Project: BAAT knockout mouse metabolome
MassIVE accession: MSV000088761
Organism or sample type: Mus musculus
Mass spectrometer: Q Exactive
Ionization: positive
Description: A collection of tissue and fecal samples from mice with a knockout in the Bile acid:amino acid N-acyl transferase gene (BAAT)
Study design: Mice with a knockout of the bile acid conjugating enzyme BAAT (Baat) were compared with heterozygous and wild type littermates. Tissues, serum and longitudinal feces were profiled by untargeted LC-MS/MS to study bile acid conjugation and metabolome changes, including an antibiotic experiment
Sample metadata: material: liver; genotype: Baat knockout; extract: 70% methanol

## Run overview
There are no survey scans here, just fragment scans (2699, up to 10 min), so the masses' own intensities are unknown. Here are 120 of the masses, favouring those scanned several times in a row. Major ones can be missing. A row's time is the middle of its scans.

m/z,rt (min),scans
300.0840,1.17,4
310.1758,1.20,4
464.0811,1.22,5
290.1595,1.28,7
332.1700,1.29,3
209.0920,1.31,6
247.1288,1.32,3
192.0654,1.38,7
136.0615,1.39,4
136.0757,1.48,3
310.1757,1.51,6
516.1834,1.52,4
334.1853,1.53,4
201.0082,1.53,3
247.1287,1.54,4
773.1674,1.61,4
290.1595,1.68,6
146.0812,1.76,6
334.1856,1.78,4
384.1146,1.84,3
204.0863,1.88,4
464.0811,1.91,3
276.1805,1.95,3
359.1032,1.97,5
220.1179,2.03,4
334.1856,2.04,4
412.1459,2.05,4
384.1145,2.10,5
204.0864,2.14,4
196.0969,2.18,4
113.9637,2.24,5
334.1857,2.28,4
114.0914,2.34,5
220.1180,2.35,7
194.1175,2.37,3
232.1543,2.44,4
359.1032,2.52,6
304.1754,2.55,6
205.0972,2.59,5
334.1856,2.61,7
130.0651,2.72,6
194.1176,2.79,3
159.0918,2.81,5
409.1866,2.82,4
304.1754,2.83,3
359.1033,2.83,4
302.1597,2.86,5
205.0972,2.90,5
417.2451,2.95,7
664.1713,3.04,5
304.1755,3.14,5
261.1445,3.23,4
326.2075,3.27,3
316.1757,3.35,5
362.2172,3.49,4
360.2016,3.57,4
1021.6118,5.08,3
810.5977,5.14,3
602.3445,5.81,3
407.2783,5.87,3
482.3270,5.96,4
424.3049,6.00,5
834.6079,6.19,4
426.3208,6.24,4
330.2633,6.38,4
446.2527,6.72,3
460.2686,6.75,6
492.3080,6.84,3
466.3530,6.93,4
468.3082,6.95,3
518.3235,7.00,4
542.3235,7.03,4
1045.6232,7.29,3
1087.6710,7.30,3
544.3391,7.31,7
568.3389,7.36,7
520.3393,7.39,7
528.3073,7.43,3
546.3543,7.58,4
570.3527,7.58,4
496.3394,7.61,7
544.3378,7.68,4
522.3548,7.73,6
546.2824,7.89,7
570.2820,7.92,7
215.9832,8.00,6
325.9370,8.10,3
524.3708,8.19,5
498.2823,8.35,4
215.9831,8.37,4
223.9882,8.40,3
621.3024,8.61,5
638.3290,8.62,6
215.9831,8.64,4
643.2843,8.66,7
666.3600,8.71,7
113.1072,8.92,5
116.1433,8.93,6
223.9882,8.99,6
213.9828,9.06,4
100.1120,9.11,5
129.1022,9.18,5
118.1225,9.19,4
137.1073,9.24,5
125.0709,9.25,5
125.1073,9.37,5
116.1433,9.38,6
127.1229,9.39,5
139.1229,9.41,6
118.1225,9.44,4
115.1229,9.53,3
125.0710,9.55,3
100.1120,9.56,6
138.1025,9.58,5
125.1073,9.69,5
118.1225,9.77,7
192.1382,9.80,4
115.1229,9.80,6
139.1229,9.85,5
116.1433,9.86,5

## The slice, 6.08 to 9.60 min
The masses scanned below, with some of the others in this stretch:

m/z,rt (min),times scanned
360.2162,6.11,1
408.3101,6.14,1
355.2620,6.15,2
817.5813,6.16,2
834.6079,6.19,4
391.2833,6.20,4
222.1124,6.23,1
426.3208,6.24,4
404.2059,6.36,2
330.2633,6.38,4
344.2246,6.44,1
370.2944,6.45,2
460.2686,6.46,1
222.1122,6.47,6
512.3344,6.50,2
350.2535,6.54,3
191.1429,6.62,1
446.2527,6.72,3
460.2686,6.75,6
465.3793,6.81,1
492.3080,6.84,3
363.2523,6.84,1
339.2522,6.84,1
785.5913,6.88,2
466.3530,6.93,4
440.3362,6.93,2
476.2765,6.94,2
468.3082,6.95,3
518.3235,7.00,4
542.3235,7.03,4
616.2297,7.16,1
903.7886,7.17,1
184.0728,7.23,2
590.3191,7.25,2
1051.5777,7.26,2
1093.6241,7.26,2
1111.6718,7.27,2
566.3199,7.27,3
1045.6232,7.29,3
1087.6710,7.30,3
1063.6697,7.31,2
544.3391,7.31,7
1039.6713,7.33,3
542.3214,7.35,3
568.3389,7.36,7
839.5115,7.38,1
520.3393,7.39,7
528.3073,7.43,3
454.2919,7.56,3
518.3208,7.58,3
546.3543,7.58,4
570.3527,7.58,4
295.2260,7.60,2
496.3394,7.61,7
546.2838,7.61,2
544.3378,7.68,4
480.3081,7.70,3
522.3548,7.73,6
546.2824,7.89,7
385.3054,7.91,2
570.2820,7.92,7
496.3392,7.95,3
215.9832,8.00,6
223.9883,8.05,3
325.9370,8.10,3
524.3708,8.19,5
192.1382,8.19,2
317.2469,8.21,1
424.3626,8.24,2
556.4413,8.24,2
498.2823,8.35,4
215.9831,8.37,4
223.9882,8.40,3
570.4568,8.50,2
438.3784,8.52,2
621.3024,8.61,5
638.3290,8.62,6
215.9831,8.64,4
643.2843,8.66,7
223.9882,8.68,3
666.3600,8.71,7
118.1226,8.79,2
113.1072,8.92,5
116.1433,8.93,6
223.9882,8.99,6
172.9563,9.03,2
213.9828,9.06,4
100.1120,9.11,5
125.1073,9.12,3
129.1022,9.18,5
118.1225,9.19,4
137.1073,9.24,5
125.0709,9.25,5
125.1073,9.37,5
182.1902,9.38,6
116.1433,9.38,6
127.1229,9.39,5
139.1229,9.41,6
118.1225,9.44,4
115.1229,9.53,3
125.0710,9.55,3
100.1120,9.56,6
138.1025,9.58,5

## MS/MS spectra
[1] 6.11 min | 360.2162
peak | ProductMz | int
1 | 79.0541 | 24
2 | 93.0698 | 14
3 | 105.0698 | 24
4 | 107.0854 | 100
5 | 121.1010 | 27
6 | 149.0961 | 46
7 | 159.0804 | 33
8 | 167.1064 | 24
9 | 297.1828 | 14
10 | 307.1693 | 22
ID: Best ion formula, uncertain: C21H30NO4+.
Fragment ions:
- 79.0541 C6H7+
- 93.0698 C7H9+
- 105.0698 C8H9+
- 107.0854 C8H11+
- 121.1010 C9H13+
- 149.0961 C10H13O+
- 159.0804 C11H11O+
- 167.1064 C10H15O2+ (C11H15NO2 lost)
- 307.1693 C21H23O2+ (2 H2O + NH3 lost)

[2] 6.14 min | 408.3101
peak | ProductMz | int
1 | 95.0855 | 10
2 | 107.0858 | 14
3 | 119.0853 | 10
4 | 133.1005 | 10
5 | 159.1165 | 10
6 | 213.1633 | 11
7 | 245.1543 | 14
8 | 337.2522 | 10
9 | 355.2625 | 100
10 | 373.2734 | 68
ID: Ion formula C24H42NO4+; adduct and structure open.
Fragment ions:
- 95.0855 C7H11+
- 107.0858 C8H11+
- 119.0853 C9H11+
- 133.1005 C10H13+
- 159.1165 C12H15+
- 213.1633 C16H21+
- 337.2522 C24H33O+
- 355.2625 C24H35O2+ (2 H2O + NH3 lost)
- 373.2734 C24H37O3+ (H2O + NH3 lost)
Chance of each structure for C24H38O4 [M+NH4]+:
- Apocholic acid, CC(CCC(=O)O)C1CCC2=C3CCC4CC(O)CCC4(C)C3CC(O)C21C, p=0.37
- 7alpha-hydroxy-3-oxo-5beta-cholan-24-oate, CC(CCC(=O)O)C1CCC2C3C(O)CC4CC(=O)CCC4(C)C3CCC12C, p=0.07
- none of these, p=0.56

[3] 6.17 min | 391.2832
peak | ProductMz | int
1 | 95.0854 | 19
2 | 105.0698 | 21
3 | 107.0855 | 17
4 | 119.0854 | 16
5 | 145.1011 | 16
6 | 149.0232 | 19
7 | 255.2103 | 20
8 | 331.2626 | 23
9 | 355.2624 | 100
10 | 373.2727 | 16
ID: Ion formula C24H39O4+; adduct and structure open.
Fragment ions:
- 95.0854 C7H11+
- 105.0698 C8H9+
- 107.0855 C8H11+
- 119.0854 C9H11+
- 145.1011 C11H13+
- 149.0232 C8H5O3+
- 255.2103 C19H27+ (C5H12O4 lost)
- 331.2626 C22H35O2+ (C2H4O2 lost)
- 355.2624 C24H35O2+ (2 H2O lost)
- 373.2727 C24H37O3+ (H2O lost)

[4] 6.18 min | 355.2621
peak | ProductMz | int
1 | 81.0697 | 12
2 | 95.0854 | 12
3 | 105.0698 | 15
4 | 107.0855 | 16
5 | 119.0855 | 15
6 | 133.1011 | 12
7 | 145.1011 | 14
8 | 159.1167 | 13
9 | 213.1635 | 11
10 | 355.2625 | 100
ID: Ion formula C24H35O2+; adduct and structure open. May be an in-source fragment.
Fragment ions:
- 81.0697 C6H9+
- 95.0854 C7H11+
- 105.0698 C8H9+
- 107.0855 C8H11+
- 119.0855 C9H11+
- 133.1011 C10H13+
- 145.1011 C11H13+
- 159.1167 C12H15+ (C12H20O2 lost)
- 213.1635 C16H21+ (C8H14O2 lost)
- 355.2625 C24H35O2+ precursor

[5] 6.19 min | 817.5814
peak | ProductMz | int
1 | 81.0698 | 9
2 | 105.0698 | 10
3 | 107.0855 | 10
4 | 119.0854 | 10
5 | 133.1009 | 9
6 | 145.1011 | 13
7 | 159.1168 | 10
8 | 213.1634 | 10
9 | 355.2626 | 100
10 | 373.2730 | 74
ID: Ion formula C48H81O10+; adduct and structure open.
Fragment ions:
- 81.0698 C6H9+
- 105.0698 C8H9+
- 107.0855 C8H11+
- 119.0854 C9H11+
- 133.1009 C10H13+
- 145.1011 C11H13+
- 159.1168 C12H15+
- 213.1634 C16H21+
- 355.2626 C24H35O2+
- 373.2730 C24H37O3+

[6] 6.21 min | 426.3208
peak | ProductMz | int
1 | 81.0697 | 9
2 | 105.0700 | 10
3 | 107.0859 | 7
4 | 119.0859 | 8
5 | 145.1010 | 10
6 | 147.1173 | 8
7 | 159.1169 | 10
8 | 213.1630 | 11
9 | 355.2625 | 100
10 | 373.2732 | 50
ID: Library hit: cholic acid; C24H40O5; [M+NH4]+; CC(CCC(=O)O)C1CCC2C3C(O)CC4CC(O)CCC4(C)C3CC(O)C12C.
Fragment ions:
- 81.0697 C6H9+
- 105.0700 C8H9+
- 107.0859 C8H11+
- 119.0859 C9H11+
- 145.1010 C11H13+
- 147.1173 C11H15+
- 159.1169 C12H15+
- 213.1630 C16H21+
- 355.2625 C24H35O2+
- 373.2732 C24H37O3+ (2 H2O + NH3 lost)

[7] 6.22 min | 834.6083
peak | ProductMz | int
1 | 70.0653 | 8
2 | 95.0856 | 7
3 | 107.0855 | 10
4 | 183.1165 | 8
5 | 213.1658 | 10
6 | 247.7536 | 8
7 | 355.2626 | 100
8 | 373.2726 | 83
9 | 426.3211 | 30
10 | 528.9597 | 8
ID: Appears at about the same time as scan 6, and the two masses fit one molecule, C24H40O5, as [M+NH4]+ there and [2M+NH4]+ here. That would make the ion C48H84NO10+.
Fragment ions:
- 95.0856 C7H11+
- 107.0855 C8H11+
- 183.1165 C14H15+
- 355.2626 C24H35O2+
- 373.2726 C24H37O3+
- 426.3211 C24H44NO5+

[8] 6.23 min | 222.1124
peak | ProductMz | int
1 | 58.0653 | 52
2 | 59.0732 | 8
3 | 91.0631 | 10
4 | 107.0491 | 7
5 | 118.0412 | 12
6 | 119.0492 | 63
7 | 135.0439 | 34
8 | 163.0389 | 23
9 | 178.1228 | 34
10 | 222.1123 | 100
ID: Ion formula C12H16NO3+; adduct and structure open.
Fragment ions:
- 58.0653 C3H8N+ (C9H8O3 lost)
- 107.0491 C7H7O+ (C5H9NO2 lost)
- 118.0412 C8H6O+•
- 119.0492 C8H7O+ (C4H9NO2 lost)
- 135.0439 C8H7O2+ (C4H9NO lost)
- 163.0389 C9H7O3+ (C3H9N lost)
- 178.1228 C11H16NO+ (CO2 lost)
- 222.1123 C12H16NO3+ precursor

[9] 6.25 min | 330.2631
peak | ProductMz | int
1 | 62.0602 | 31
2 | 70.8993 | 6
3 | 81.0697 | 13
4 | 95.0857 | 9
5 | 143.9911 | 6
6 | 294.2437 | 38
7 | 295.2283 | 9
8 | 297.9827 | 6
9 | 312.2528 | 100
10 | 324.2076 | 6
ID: C18H36NO4+; most likely C18H35NO4 as [M+H]+. No structure assigned.
Fragment ions:
- 62.0602 C2H8NO+
- 81.0697 C6H9+
- 95.0857 C7H11+
- 294.2437 C18H32NO2+ (2 H2O lost)
- 312.2528 C18H34NO3+ (H2O lost)
Chance of each structure for C18H35NO4 [M+H]+:
- O=C(O)CCCCCCCCCCCCCCC(=O)NCCO (in silico), p=0.14
- none of these, p=0.86

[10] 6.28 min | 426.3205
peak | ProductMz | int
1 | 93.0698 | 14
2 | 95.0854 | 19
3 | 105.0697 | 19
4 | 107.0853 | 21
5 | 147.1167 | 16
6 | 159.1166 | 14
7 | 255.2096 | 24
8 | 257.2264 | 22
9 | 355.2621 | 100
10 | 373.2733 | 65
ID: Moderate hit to cholic acid, CC(CCC(=O)O)C1CCC2C3C(O)CC4CC(O)CCC4(C)C3CC(O)C12C; C24H40O5 as [M+NH4]+. The formula is firmer than the structure.
Fragment ions:
- 93.0698 C7H9+
- 95.0854 C7H11+
- 105.0697 C8H9+
- 107.0853 C8H11+
- 147.1167 C11H15+
- 159.1166 C12H15+
- 355.2621 C24H35O2+
- 373.2733 C24H37O3+ (2 H2O + NH3 lost)

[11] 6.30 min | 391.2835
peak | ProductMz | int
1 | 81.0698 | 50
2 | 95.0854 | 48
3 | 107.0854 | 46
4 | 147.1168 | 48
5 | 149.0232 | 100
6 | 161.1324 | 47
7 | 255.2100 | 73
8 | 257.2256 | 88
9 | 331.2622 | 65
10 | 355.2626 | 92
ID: Ion formula C24H39O4+; adduct and structure open. Likely class: Steroids and steroid derivatives.
Fragment ions:
- 81.0698 C6H9+
- 95.0854 C7H11+
- 107.0854 C8H11+
- 147.1168 C11H15+
- 149.0232 C8H5O3+
- 161.1324 C12H17+
- 255.2100 C19H27+ (C5H12O4 lost)
- 257.2256 C19H29+ (C5H10O4 lost)
- 331.2622 C22H35O2+ (C2H4O2 lost)
- 355.2626 C24H35O2+ (2 H2O lost)

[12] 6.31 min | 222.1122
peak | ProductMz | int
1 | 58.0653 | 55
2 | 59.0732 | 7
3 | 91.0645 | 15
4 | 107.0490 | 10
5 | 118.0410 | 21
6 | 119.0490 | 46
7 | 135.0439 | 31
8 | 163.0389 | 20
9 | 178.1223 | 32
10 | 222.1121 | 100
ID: Ion formula C12H16NO3+; adduct and structure open.
Fragment ions:
- 58.0653 C3H8N+ (C9H8O3 lost)
- 107.0490 C7H7O+ (C5H9NO2 lost)
- 118.0410 C8H6O+•
- 119.0490 C8H7O+ (C4H9NO2 lost)
- 135.0439 C8H7O2+ (C4H9NO lost)
- 163.0389 C9H7O3+ (C3H9N lost)
- 178.1223 C11H16NO+ (CO2 lost)
- 222.1121 C12H16NO3+ precursor

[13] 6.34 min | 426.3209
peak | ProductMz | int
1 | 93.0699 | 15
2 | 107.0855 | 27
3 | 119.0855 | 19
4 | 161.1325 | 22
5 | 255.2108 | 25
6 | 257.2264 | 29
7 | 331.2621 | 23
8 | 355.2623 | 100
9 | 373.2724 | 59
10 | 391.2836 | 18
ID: Level 3: related to the [M+NH4]+ ion of trihydroxycholestanoic acid, CC(CCCC(C)C1CCC2C3C(O)CC4CC(O)CCC4(C)C3CC(O)C12C)C(=O)O, with -C3H6 (-42.0470 Da). That gives C24H40O5 ([M+NH4]+). Treat the relationship as a lead only.
Fragment ions:
- 93.0699 C7H9+
- 107.0855 C8H11+
- 119.0855 C9H11+
- 161.1325 C12H17+
- 355.2623 C24H35O2+
- 373.2724 C24H37O3+ (2 H2O + NH3 lost)
- 391.2836 C24H39O4+ (H2O + NH3 lost)

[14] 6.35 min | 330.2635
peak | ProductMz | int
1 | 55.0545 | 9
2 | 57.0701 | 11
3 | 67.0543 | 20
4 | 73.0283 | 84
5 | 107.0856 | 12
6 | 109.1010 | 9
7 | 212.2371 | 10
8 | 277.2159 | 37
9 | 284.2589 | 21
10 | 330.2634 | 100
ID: Ion formula C18H36NO4+; adduct and structure open.
Fragment ions:
- 55.0545 C4H7+
- 57.0701 C4H9+
- 67.0543 C5H7+
- 73.0283 C3H5O2+
- 107.0856 C8H11+
- 109.1010 C8H13+
- 212.2371 C14H30N+ (C4H6O4 lost)
- 277.2159 C18H29O2+ (2 H2O + NH3 lost)
- 284.2589 C17H34NO2+ (CH2O2 lost)
- 330.2634 C18H36NO4+ precursor

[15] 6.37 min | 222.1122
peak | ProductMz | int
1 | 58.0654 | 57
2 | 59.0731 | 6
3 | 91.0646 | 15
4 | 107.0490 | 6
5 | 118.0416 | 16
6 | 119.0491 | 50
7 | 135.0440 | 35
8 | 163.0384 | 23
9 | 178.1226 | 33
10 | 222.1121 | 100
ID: Ion formula C12H16NO3+; adduct and structure open.
Fragment ions:
- 58.0654 C3H8N+ (C9H8O3 lost)
- 107.0490 C7H7O+ (C5H9NO2 lost)
- 118.0416 C8H6O+•
- 119.0491 C8H7O+ (C4H9NO2 lost)
- 135.0440 C8H7O2+ (C4H9NO lost)
- 163.0384 C9H7O3+ (C3H9N lost)
- 178.1226 C11H16NO+ (CO2 lost)
- 222.1121 C12H16NO3+ precursor

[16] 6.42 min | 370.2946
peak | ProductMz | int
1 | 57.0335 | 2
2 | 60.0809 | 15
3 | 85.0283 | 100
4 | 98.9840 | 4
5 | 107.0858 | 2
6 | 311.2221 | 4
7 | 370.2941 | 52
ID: acylcarnitine; CAR 14:1; C21H39NO4; [M+H]+.
Fragment ions:
- 60.0809 C3H10N+
- 85.0283 C4H5O2+
- 370.2941 C21H40NO4+ precursor

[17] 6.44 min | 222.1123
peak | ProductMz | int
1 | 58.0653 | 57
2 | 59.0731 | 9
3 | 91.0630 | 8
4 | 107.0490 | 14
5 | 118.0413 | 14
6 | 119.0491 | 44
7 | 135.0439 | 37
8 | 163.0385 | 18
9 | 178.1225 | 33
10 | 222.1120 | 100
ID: Ion formula C12H16NO3+; adduct and structure open.
Fragment ions:
- 58.0653 C3H8N+ (C9H8O3 lost)
- 107.0490 C7H7O+ (C5H9NO2 lost)
- 118.0413 C8H6O+•
- 119.0491 C8H7O+ (C4H9NO2 lost)
- 135.0439 C8H7O2+ (C4H9NO lost)
- 163.0385 C9H7O3+ (C3H9N lost)
- 178.1225 C11H16NO+ (CO2 lost)
- 222.1120 C12H16NO3+ precursor

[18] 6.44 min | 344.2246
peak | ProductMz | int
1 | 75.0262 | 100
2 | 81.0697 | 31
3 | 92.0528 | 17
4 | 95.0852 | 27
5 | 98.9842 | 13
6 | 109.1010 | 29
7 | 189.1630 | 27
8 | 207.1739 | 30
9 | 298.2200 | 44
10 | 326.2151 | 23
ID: C18H34NO3S+; most likely C18H33NO3S as [M+H]+. No structure assigned.
Fragment ions:
- 75.0262 C3H7S+
- 81.0697 C6H9+
- 92.0528 C3H10NS+
- 95.0852 C7H11+
- 109.1010 C8H13+
- 189.1630 C14H21+
- 207.1739 C14H23O+ (C4H11NO2S lost)
- 298.2200 C17H32NOS+ (CH2O2 lost)
- 326.2151 C18H32NO2S+ (H2O lost)

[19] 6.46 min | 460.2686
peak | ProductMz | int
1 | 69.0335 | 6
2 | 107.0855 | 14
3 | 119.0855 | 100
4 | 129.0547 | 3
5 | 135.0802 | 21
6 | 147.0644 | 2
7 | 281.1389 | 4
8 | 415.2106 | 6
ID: Level 4: C26H38NO6+.
Fragment ions:
- 69.0335 C4H5O+
- 107.0855 C8H11+
- 119.0855 C9H11+
- 135.0802 C9H11O+
- 415.2106 C24H31O6+ (C2H7N lost)

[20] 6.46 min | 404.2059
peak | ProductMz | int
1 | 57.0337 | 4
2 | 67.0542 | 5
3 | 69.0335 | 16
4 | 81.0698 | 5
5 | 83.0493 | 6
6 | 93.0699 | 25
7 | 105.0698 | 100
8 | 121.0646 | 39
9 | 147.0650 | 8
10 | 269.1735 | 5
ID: C22H30NO6+; most likely C22H26O6 as [M+NH4]+. No structure assigned.
Fragment ions:
- 57.0337 C3H5O+
- 67.0542 C5H7+
- 69.0335 C4H5O+
- 81.0698 C6H9+
- 83.0493 C5H7O+
- 93.0699 C7H9+
- 105.0698 C8H9+
- 121.0646 C8H9O+
- 147.0650 C6H11O4+
- 269.1735 C15H25O4+ (C7H5NO2 lost)
Chance of each structure for C22H26O6 [M+NH4]+:
- Cc1ccc(C2OC3COC(c4ccc(C)cc4)OC3C(C(O)CO)O2)cc1, p=0.47
- Cc1ccc(C2OCC(C(O)C(O)C3COC(c4ccc(C)cc4)O3)O2)cc1, p=0.09
- Cc1ccccc1C1OC2COC(c3ccccc3C)OC2C(C(O)CO)O1, p=0.04
- Cc1ccc(C2OCC(C3OC(c4ccc(C)cc4)OC3C(O)CO)O2)cc1, p=0.03
- none of these, p=0.37

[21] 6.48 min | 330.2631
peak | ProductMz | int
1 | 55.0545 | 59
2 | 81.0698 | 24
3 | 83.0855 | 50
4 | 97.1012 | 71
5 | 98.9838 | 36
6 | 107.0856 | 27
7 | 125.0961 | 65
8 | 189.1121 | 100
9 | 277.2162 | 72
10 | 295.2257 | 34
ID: C18H36NO4+; most likely C18H32O4 as [M+NH4]+. No structure assigned.
Fragment ions:
- 55.0545 C4H7+
- 81.0698 C6H9+
- 83.0855 C6H11+
- 97.1012 C7H13+
- 107.0856 C8H11+
- 125.0961 C8H13O+
- 189.1121 C9H17O4+ (C9H19N lost)
- 277.2162 C18H29O2+ (2 H2O + NH3 lost)
- 295.2257 C18H31O3+ (H2O + NH3 lost)

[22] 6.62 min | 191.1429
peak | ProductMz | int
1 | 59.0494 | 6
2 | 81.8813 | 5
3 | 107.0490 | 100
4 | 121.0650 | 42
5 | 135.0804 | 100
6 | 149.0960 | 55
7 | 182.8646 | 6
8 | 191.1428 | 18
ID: Ion formula C13H19O+; adduct and structure open.
Fragment ions:
- 59.0494 C3H7O+ (C10H12 lost)
- 107.0490 C7H7O+ (C6H12 lost)
- 121.0650 C8H9O+ (C5H10 lost)
- 135.0804 C9H11O+ (C4H8 lost)
- 149.0960 C10H13O+ (C3H6 lost)
- 191.1428 C13H19O+ precursor

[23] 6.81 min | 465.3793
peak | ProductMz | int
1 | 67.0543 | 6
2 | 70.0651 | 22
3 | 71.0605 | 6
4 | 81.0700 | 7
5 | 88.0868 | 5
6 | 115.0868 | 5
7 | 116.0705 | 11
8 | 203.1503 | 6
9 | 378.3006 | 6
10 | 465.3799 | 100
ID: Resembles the [M+H]+ spectrum of FA 18:2 amide of arginine (m/z 437.3486); the precursor differs by +C2H4. So [M+H]+ of C26H48N4O3. The scaffold is a hypothesis.
Fragment ions:
- 67.0543 C5H7+
- 70.0651 C4H8N+
- 81.0700 C6H9+
- 88.0868 C3H10N3+
- 115.0868 C5H11N2O+
- 116.0705 C5H10NO2+
- 203.1503 C8H19N4O2+
- 378.3006 C23H40NO3+ (C3H9N3 lost)
- 465.3799 C26H49N4O3+ precursor

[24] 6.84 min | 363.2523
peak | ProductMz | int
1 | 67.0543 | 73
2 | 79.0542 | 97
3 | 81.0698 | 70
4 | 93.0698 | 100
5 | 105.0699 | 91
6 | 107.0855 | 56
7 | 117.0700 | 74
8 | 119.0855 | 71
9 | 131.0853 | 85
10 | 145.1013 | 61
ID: Ion formula C22H35O4+; adduct and structure open.
Fragment ions:
- 67.0543 C5H7+
- 79.0542 C6H7+
- 81.0698 C6H9+
- 93.0698 C7H9+
- 105.0699 C8H9+
- 107.0855 C8H11+
- 117.0700 C9H9+
- 119.0855 C9H11+
- 131.0853 C10H11+
- 145.1013 C11H13+

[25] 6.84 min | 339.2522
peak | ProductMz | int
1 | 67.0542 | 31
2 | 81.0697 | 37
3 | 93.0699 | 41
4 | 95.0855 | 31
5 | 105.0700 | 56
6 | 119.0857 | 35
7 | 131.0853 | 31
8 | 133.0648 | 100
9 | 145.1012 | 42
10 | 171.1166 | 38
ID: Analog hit: 1,10a-dihydroxy-4,4,7,11b-tetramethyl-1,2,3,4a,5,6,6a,7,11,11a-decahydronaphtho[2,1-f][1]benzofuran-9-one | CC1C2=CC(=O)OC2(O)CC2C1CCC1C(C)(C)CCC(O)C21C | [M+H]+ | delta +4.0313 | +H4. So [M+H]+ of C20H34O4. The formula is firmer than the structure.
Fragment ions:
- 67.0542 C5H7+
- 81.0697 C6H9+
- 93.0699 C7H9+
- 95.0855 C7H11+
- 105.0700 C8H9+
- 119.0857 C9H11+
- 131.0853 C10H11+
- 133.0648 C9H9O+
- 145.1012 C11H13+
- 171.1166 C13H15+

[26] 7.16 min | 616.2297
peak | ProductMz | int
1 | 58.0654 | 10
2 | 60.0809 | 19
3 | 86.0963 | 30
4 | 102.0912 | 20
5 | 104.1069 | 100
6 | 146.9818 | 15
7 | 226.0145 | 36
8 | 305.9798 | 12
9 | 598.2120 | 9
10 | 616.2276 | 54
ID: Low-mass fragments fit 104.1069 C5H14NO+, 102.0912 C5H12NO+, 86.0963 C5H12N+, 60.0809 C3H10N+, 58.0654 C3H8N+.

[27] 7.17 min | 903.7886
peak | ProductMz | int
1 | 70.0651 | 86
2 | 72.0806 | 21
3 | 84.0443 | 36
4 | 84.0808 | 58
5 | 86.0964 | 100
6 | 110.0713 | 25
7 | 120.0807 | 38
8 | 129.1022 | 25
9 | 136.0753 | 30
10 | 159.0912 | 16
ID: Low-mass fragments fit 159.0912 C10H11N2+, 136.0753 C8H10NO+, 129.1022 C6H13N2O+, 120.0807 C8H10N+, 110.0713 C5H8N3+, 86.0964 C5H12N+, 84.0808 C5H10N+, 84.0443 C4H6NO+, 72.0806 C4H10N+, 70.0651 C4H8N+.

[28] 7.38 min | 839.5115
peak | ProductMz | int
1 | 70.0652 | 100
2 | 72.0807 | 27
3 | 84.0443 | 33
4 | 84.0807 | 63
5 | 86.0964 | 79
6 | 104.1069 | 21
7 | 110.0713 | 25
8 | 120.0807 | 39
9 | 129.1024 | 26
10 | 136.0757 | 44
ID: Low-mass fragments fit 136.0757 C8H10NO+, 129.1024 C6H13N2O+, 120.0807 C8H10N+, 110.0713 C5H8N3+, 104.1069 C5H14NO+, 86.0964 C5H12N+, 84.0807 C5H10N+, 84.0443 C4H6NO+, 72.0807 C4H10N+, 70.0652 C4H8N+.

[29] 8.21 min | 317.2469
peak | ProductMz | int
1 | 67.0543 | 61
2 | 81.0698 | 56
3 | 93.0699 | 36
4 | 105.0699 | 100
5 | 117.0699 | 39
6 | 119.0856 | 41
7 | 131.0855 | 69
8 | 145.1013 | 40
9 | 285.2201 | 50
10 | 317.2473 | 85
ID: Ion formula C21H33O2+; adduct and structure open.
Fragment ions:
- 67.0543 C5H7+
- 81.0698 C6H9+
- 93.0699 C7H9+
- 105.0699 C8H9+
- 117.0699 C9H9+
- 119.0856 C9H11+ (C12H22O2 lost)
- 131.0855 C10H11+ (C11H22O2 lost)
- 145.1013 C11H13+ (C10H20O2 lost)
- 285.2201 C20H29O+ (CH4O lost)
- 317.2473 C21H33O2+ precursor

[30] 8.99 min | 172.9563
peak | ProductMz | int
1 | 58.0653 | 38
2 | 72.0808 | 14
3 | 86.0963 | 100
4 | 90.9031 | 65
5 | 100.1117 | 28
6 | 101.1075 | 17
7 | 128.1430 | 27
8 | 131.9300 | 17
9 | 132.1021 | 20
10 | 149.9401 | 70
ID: Likely inorganic or metal-containing ion. A better scan would help confirm this.

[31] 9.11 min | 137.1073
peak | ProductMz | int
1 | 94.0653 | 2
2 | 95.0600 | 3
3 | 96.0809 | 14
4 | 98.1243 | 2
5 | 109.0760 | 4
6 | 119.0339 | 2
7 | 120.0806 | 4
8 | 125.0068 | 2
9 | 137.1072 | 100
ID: Ion formula C8H13N2+; adduct and structure open.
Fragment ions:
- 94.0653 C6H8N+ (C2H5N lost)
- 95.0600 C5H7N2+ (C3H6 lost)
- 96.0809 C6H10N+ (C2H3N lost)
- 109.0760 C6H9N2+ (C2H4 lost)
- 120.0806 C8H10N+ (NH3 lost)
- 137.1072 C8H13N2+ precursor

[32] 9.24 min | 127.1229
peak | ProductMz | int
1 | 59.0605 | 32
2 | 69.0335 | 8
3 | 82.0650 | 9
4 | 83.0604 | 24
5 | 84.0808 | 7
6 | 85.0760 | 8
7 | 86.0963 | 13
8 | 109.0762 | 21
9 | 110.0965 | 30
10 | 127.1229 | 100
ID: Ion formula C7H15N2+; adduct and structure open.
Fragment ions:
- 59.0605 C2H7N2+ (C5H8 lost)
- 82.0650 C5H8N+ (C2H7N lost)
- 83.0604 C4H7N2+ (C3H8 lost)
- 84.0808 C5H10N+ (C2H5N lost)
- 85.0760 C4H9N2+ (C3H6 lost)
- 86.0963 C5H12N+ (C2H3N lost)
- 110.0965 C7H12N+ (NH3 lost)
- 127.1229 C7H15N2+ precursor

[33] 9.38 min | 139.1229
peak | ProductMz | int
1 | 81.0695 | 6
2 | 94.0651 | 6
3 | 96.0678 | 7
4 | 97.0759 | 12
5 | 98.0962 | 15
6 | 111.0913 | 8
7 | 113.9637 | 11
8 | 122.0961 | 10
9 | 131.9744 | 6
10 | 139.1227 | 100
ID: Ion formula C8H15N2+; adduct and structure open.
Fragment ions:
- 81.0695 C6H9+ (C2H6N2 lost)
- 94.0651 C6H8N+ (C2H7N lost)
- 97.0759 C5H9N2+ (C3H6 lost)
- 98.0962 C6H12N+ (C2H3N lost)
- 111.0913 C6H11N2+ (C2H4 lost)
- 122.0961 C8H12N+ (NH3 lost)
- 139.1227 C8H15N2+ precursor

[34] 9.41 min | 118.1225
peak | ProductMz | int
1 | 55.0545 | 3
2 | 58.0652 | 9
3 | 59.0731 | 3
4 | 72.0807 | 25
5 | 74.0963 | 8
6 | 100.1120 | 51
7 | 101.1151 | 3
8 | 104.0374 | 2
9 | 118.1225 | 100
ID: C6H16NO+; most likely C6H15NO as [M+H]+. No structure assigned.
Fragment ions:
- 55.0545 C4H7+
- 58.0652 C3H8N+ (C3H8O lost)
- 72.0807 C4H10N+ (C2H6O lost)
- 74.0963 C4H12N+ (C2H4O lost)
- 100.1120 C6H14N+ (H2O lost)
- 118.1225 C6H16NO+ precursor
Chance of each structure for C6H15NO [M+H]+:
- N,N-Diethylethanolamine, CCN(CC)CCO, p=0.38
- 3-(ethylamino)butan-2-ol, CCNC(C)C(C)O, p=0.07
- none of these, p=0.55

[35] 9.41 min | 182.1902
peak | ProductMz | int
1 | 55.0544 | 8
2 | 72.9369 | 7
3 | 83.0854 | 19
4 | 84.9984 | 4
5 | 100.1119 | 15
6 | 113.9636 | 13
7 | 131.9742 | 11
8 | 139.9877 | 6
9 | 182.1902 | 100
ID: Ion formula C12H24N+; adduct and structure open. Likely class: Organonitrogen compounds.
Fragment ions:
- 55.0544 C4H7+ (C8H17N lost)
- 83.0854 C6H11+ (C6H13N lost)
- 100.1119 C6H14N+ (C6H10 lost)
- 182.1902 C12H24N+ precursor

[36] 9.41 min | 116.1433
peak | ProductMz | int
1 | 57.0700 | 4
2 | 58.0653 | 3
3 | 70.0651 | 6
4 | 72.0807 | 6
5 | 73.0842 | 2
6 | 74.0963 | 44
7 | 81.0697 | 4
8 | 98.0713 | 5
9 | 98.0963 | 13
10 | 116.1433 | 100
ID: C7H18N+; most likely C7H17N as [M+H]+. No structure assigned.
Fragment ions:
- 57.0700 C4H9+ (C3H9N lost)
- 58.0653 C3H8N+ (C4H10 lost)
- 72.0807 C4H10N+ (C3H8 lost)
- 74.0963 C4H12N+ (C3H6 lost)
- 116.1433 C7H18N+ precursor
Chance of each structure for C7H17N [M+H]+:
- N,N-diethylpropan-2-amine, CCN(CC)C(C)C, p=0.10
- CCCN(CC)CC, p=0.06
- none of these, p=0.84

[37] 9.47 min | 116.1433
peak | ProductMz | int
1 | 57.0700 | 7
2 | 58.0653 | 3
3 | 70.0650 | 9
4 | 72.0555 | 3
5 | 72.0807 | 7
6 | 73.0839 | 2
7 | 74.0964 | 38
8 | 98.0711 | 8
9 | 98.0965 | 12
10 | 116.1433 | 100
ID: C7H18N+; most likely C7H17N as [M+H]+. No structure assigned. Likely class: Organonitrogen compounds.
Fragment ions:
- 57.0700 C4H9+ (C3H9N lost)
- 58.0653 C3H8N+ (C4H10 lost)
- 72.0807 C4H10N+ (C3H8 lost)
- 74.0964 C4H12N+ (C3H6 lost)
- 116.1433 C7H18N+ precursor
Chance of each structure for C7H17N [M+H]+:
- N,N-diethylpropan-2-amine, CCN(CC)C(C)C, p=0.10
- CCCN(CC)CC, p=0.06
- none of these, p=0.84

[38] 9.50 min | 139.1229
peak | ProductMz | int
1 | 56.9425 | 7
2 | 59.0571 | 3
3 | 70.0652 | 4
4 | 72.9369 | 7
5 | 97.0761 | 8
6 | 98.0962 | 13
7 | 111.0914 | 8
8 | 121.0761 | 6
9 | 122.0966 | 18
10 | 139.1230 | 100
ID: Ion formula C8H15N2+; adduct and structure open.
Fragment ions:
- 70.0652 C4H8N+ (C4H7N lost)
- 97.0761 C5H9N2+ (C3H6 lost)
- 98.0962 C6H12N+ (C2H3N lost)
- 111.0914 C6H11N2+ (C2H4 lost)
- 122.0966 C8H12N+ (NH3 lost)
- 139.1230 C8H15N2+ precursor

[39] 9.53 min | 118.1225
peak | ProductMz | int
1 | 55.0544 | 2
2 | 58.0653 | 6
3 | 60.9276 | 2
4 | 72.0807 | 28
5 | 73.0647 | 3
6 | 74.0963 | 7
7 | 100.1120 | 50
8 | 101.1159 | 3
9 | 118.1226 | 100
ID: C6H16NO+; most likely C6H15NO as [M+H]+. No structure assigned.
Fragment ions:
- 58.0653 C3H8N+ (C3H8O lost)
- 72.0807 C4H10N+ (C2H6O lost)
- 73.0647 C4H9O+ (C2H7N lost)
- 74.0963 C4H12N+ (C2H4O lost)
- 100.1120 C6H14N+ (H2O lost)
- 118.1226 C6H16NO+ precursor
Chance of each structure for C6H15NO [M+H]+:
- N,N-Diethylethanolamine, CCN(CC)CCO, p=0.38
- 3-(ethylamino)butan-2-ol, CCNC(C)C(C)O, p=0.07
- none of these, p=0.55

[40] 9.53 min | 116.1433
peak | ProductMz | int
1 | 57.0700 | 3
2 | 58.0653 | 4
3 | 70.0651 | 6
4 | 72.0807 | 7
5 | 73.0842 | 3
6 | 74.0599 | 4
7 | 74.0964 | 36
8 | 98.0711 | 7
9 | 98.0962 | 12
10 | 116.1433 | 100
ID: C7H18N+; most likely C7H17N as [M+H]+. No structure assigned.
Fragment ions:
- 57.0700 C4H9+ (C3H9N lost)
- 58.0653 C3H8N+ (C4H10 lost)
- 72.0807 C4H10N+ (C3H8 lost)
- 74.0964 C4H12N+ (C3H6 lost)
- 116.1433 C7H18N+ precursor
Chance of each structure for C7H17N [M+H]+:
- N,N-diethylpropan-2-amine, CCN(CC)C(C)C, p=0.10
- CCCN(CC)CC, p=0.06
- none of these, p=0.84

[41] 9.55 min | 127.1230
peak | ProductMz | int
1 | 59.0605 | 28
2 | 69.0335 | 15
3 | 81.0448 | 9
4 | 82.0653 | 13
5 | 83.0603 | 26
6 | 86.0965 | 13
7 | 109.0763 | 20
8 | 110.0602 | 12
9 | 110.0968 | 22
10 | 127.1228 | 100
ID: Ion formula C7H15N2+; adduct and structure open.
Fragment ions:
- 59.0605 C2H7N2+ (C5H8 lost)
- 82.0653 C5H8N+ (C2H7N lost)
- 83.0603 C4H7N2+ (C3H8 lost)
- 86.0965 C5H12N+ (C2H3N lost)
- 110.0968 C7H12N+ (NH3 lost)
- 127.1228 C7H15N2+ precursor

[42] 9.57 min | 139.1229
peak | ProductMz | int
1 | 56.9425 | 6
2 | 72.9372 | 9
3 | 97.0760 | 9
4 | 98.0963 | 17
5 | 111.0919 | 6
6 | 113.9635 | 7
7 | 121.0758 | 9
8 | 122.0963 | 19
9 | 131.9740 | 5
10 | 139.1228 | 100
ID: Ion formula C8H15N2+; adduct and structure open.
Fragment ions:
- 97.0760 C5H9N2+ (C3H6 lost)
- 98.0963 C6H12N+ (C2H3N lost)
- 111.0919 C6H11N2+ (C2H4 lost)
- 122.0963 C8H12N+ (NH3 lost)
- 139.1228 C8H15N2+ precursor

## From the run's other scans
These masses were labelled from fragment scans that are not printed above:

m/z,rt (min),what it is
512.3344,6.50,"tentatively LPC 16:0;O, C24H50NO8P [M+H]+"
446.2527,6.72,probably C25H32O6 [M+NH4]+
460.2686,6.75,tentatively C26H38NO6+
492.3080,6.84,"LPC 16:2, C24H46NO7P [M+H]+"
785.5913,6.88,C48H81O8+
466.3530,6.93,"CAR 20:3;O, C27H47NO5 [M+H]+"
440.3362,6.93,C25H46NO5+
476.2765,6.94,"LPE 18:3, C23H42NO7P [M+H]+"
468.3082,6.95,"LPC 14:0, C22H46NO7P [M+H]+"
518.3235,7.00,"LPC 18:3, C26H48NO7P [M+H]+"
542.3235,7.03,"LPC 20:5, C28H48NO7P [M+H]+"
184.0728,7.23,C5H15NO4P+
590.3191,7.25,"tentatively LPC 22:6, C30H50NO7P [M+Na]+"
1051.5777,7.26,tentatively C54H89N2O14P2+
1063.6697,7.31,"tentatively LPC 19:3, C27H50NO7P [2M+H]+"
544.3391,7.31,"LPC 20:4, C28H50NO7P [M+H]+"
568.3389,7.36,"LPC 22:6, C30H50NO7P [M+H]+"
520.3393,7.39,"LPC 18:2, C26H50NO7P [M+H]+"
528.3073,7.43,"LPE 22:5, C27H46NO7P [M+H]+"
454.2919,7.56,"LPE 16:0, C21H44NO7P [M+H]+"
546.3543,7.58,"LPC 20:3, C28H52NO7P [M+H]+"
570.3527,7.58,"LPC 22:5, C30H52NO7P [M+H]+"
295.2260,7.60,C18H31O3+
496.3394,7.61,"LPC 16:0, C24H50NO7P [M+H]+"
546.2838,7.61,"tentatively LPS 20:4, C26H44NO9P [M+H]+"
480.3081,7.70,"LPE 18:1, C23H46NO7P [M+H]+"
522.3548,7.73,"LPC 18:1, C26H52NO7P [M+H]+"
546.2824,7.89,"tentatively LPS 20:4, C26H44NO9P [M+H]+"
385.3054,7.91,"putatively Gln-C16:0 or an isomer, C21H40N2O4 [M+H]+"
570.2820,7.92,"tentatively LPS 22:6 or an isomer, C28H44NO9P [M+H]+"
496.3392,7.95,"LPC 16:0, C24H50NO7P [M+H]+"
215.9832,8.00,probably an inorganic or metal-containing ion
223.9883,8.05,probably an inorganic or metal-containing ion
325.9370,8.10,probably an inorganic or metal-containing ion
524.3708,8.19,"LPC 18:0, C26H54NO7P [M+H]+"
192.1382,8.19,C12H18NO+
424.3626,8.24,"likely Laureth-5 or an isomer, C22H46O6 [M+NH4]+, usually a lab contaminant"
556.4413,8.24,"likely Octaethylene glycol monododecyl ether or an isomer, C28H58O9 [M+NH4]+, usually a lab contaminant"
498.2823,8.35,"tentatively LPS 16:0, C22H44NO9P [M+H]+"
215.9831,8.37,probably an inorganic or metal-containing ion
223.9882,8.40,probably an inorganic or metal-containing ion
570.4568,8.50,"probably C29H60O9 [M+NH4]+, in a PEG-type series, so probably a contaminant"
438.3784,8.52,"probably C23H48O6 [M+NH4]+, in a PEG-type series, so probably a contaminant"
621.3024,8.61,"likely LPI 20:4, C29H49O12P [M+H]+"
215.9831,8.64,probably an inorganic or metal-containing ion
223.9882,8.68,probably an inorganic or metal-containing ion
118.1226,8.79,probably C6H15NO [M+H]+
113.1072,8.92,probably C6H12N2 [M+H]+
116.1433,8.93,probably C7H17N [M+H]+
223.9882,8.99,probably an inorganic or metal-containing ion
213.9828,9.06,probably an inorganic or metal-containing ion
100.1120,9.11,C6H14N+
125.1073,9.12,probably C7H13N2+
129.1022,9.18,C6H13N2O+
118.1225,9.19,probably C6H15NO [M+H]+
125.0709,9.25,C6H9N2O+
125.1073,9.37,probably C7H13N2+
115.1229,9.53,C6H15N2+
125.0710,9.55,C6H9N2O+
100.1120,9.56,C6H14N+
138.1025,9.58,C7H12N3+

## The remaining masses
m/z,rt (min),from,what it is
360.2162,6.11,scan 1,tentatively C21H30NO4+
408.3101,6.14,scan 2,C24H42NO4+
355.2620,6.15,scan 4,C24H35O2+
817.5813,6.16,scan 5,C48H81O10+
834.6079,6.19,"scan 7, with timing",probably [2M+NH4]+ of the molecule that gives 426.3208 (putatively cholic acid)
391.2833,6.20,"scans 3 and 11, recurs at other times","C24H39O4+ (perhaps background, or a peak's tail)"
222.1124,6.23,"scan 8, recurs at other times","C12H16NO3+ (perhaps background, or a peak's tail)"
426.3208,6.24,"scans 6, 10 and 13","putatively cholic acid, C24H40O5 [M+NH4]+"
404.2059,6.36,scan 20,probably C22H26O6 [M+NH4]+
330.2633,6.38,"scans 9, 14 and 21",probably C18H35NO4 [M+H]+
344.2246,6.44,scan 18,probably C18H33NO3S [M+H]+
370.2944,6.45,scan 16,"CAR 14:1, C21H39NO4 [M+H]+"
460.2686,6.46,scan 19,C26H38NO6+
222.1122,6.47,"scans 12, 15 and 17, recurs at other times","C12H16NO3+ (perhaps background, or a peak's tail)"
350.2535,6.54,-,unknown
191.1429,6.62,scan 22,C13H19O+
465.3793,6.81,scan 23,probably C26H48N4O3 [M+H]+
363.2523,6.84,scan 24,C22H35O4+
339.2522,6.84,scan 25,probably C20H34O4 [M+H]+
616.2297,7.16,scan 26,unknown
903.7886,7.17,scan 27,unknown
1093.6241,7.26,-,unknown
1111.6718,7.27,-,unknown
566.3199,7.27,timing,probably [M+Na]+ of the molecule that gives 544.3391 (LPC 20:4)
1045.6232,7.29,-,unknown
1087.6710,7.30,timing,probably [2M+H]+ of the molecule that gives 544.3391 (LPC 20:4)
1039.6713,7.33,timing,probably [2M+H]+ of the molecule that gives 520.3393 (LPC 18:2)
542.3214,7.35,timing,probably [M+Na]+ of the molecule that gives 520.3393 (LPC 18:2)
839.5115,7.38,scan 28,unknown
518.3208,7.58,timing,probably [M+Na]+ of the molecule that gives 496.3394 (LPC 16:0)
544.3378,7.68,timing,probably [M+Na]+ of the molecule that gives 522.3548 (LPC 18:1)
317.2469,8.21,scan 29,C21H33O2+
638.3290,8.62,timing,probably [M+NH4]+ of the molecule that gives 621.3024 (likely LPI 20:4)
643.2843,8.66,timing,probably [M+Na]+ of the molecule that gives 621.3024 (likely LPI 20:4)
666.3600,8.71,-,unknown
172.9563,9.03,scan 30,probably an inorganic or metal-containing ion
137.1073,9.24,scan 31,C8H13N2+
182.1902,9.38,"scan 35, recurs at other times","C12H24N+ (perhaps background, or a peak's tail)"
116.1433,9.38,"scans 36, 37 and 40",probably C7H17N [M+H]+
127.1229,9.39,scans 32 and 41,C7H15N2+
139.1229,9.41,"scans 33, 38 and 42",C8H15N2+
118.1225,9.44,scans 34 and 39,probably C6H15NO [M+H]+

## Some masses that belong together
- At 6.24 min, 2 masses probably come from one molecule, putatively cholic acid (C24H40O5): 426.3208 [M+NH4]+ and 834.6079 [2M+NH4]+.
- At 7.31 min, 3 masses probably come from one molecule, LPC 20:4 (C28H50NO7P): 544.3391 [M+H]+, 566.3199 [M+Na]+ and 1087.6710 [2M+H]+.
- At 7.39 min, 3 masses probably come from one molecule, LPC 18:2 (C26H50NO7P): 520.3393 [M+H]+, 542.3214 [M+Na]+ and 1039.6713 [2M+H]+.
- At 7.61 min, 2 masses probably come from one molecule, LPC 16:0 (C24H50NO7P): 496.3394 [M+H]+ and 518.3208 [M+Na]+.
- At 7.73 min, 2 masses probably come from one molecule, LPC 18:1 (C26H52NO7P): 522.3548 [M+H]+ and 544.3378 [M+Na]+.
- At 8.61 min, 3 masses probably come from one molecule, likely LPI 20:4 (C29H49O12P): 621.3024 [M+H]+, 643.2843 [M+Na]+ and 638.3290 [M+NH4]+.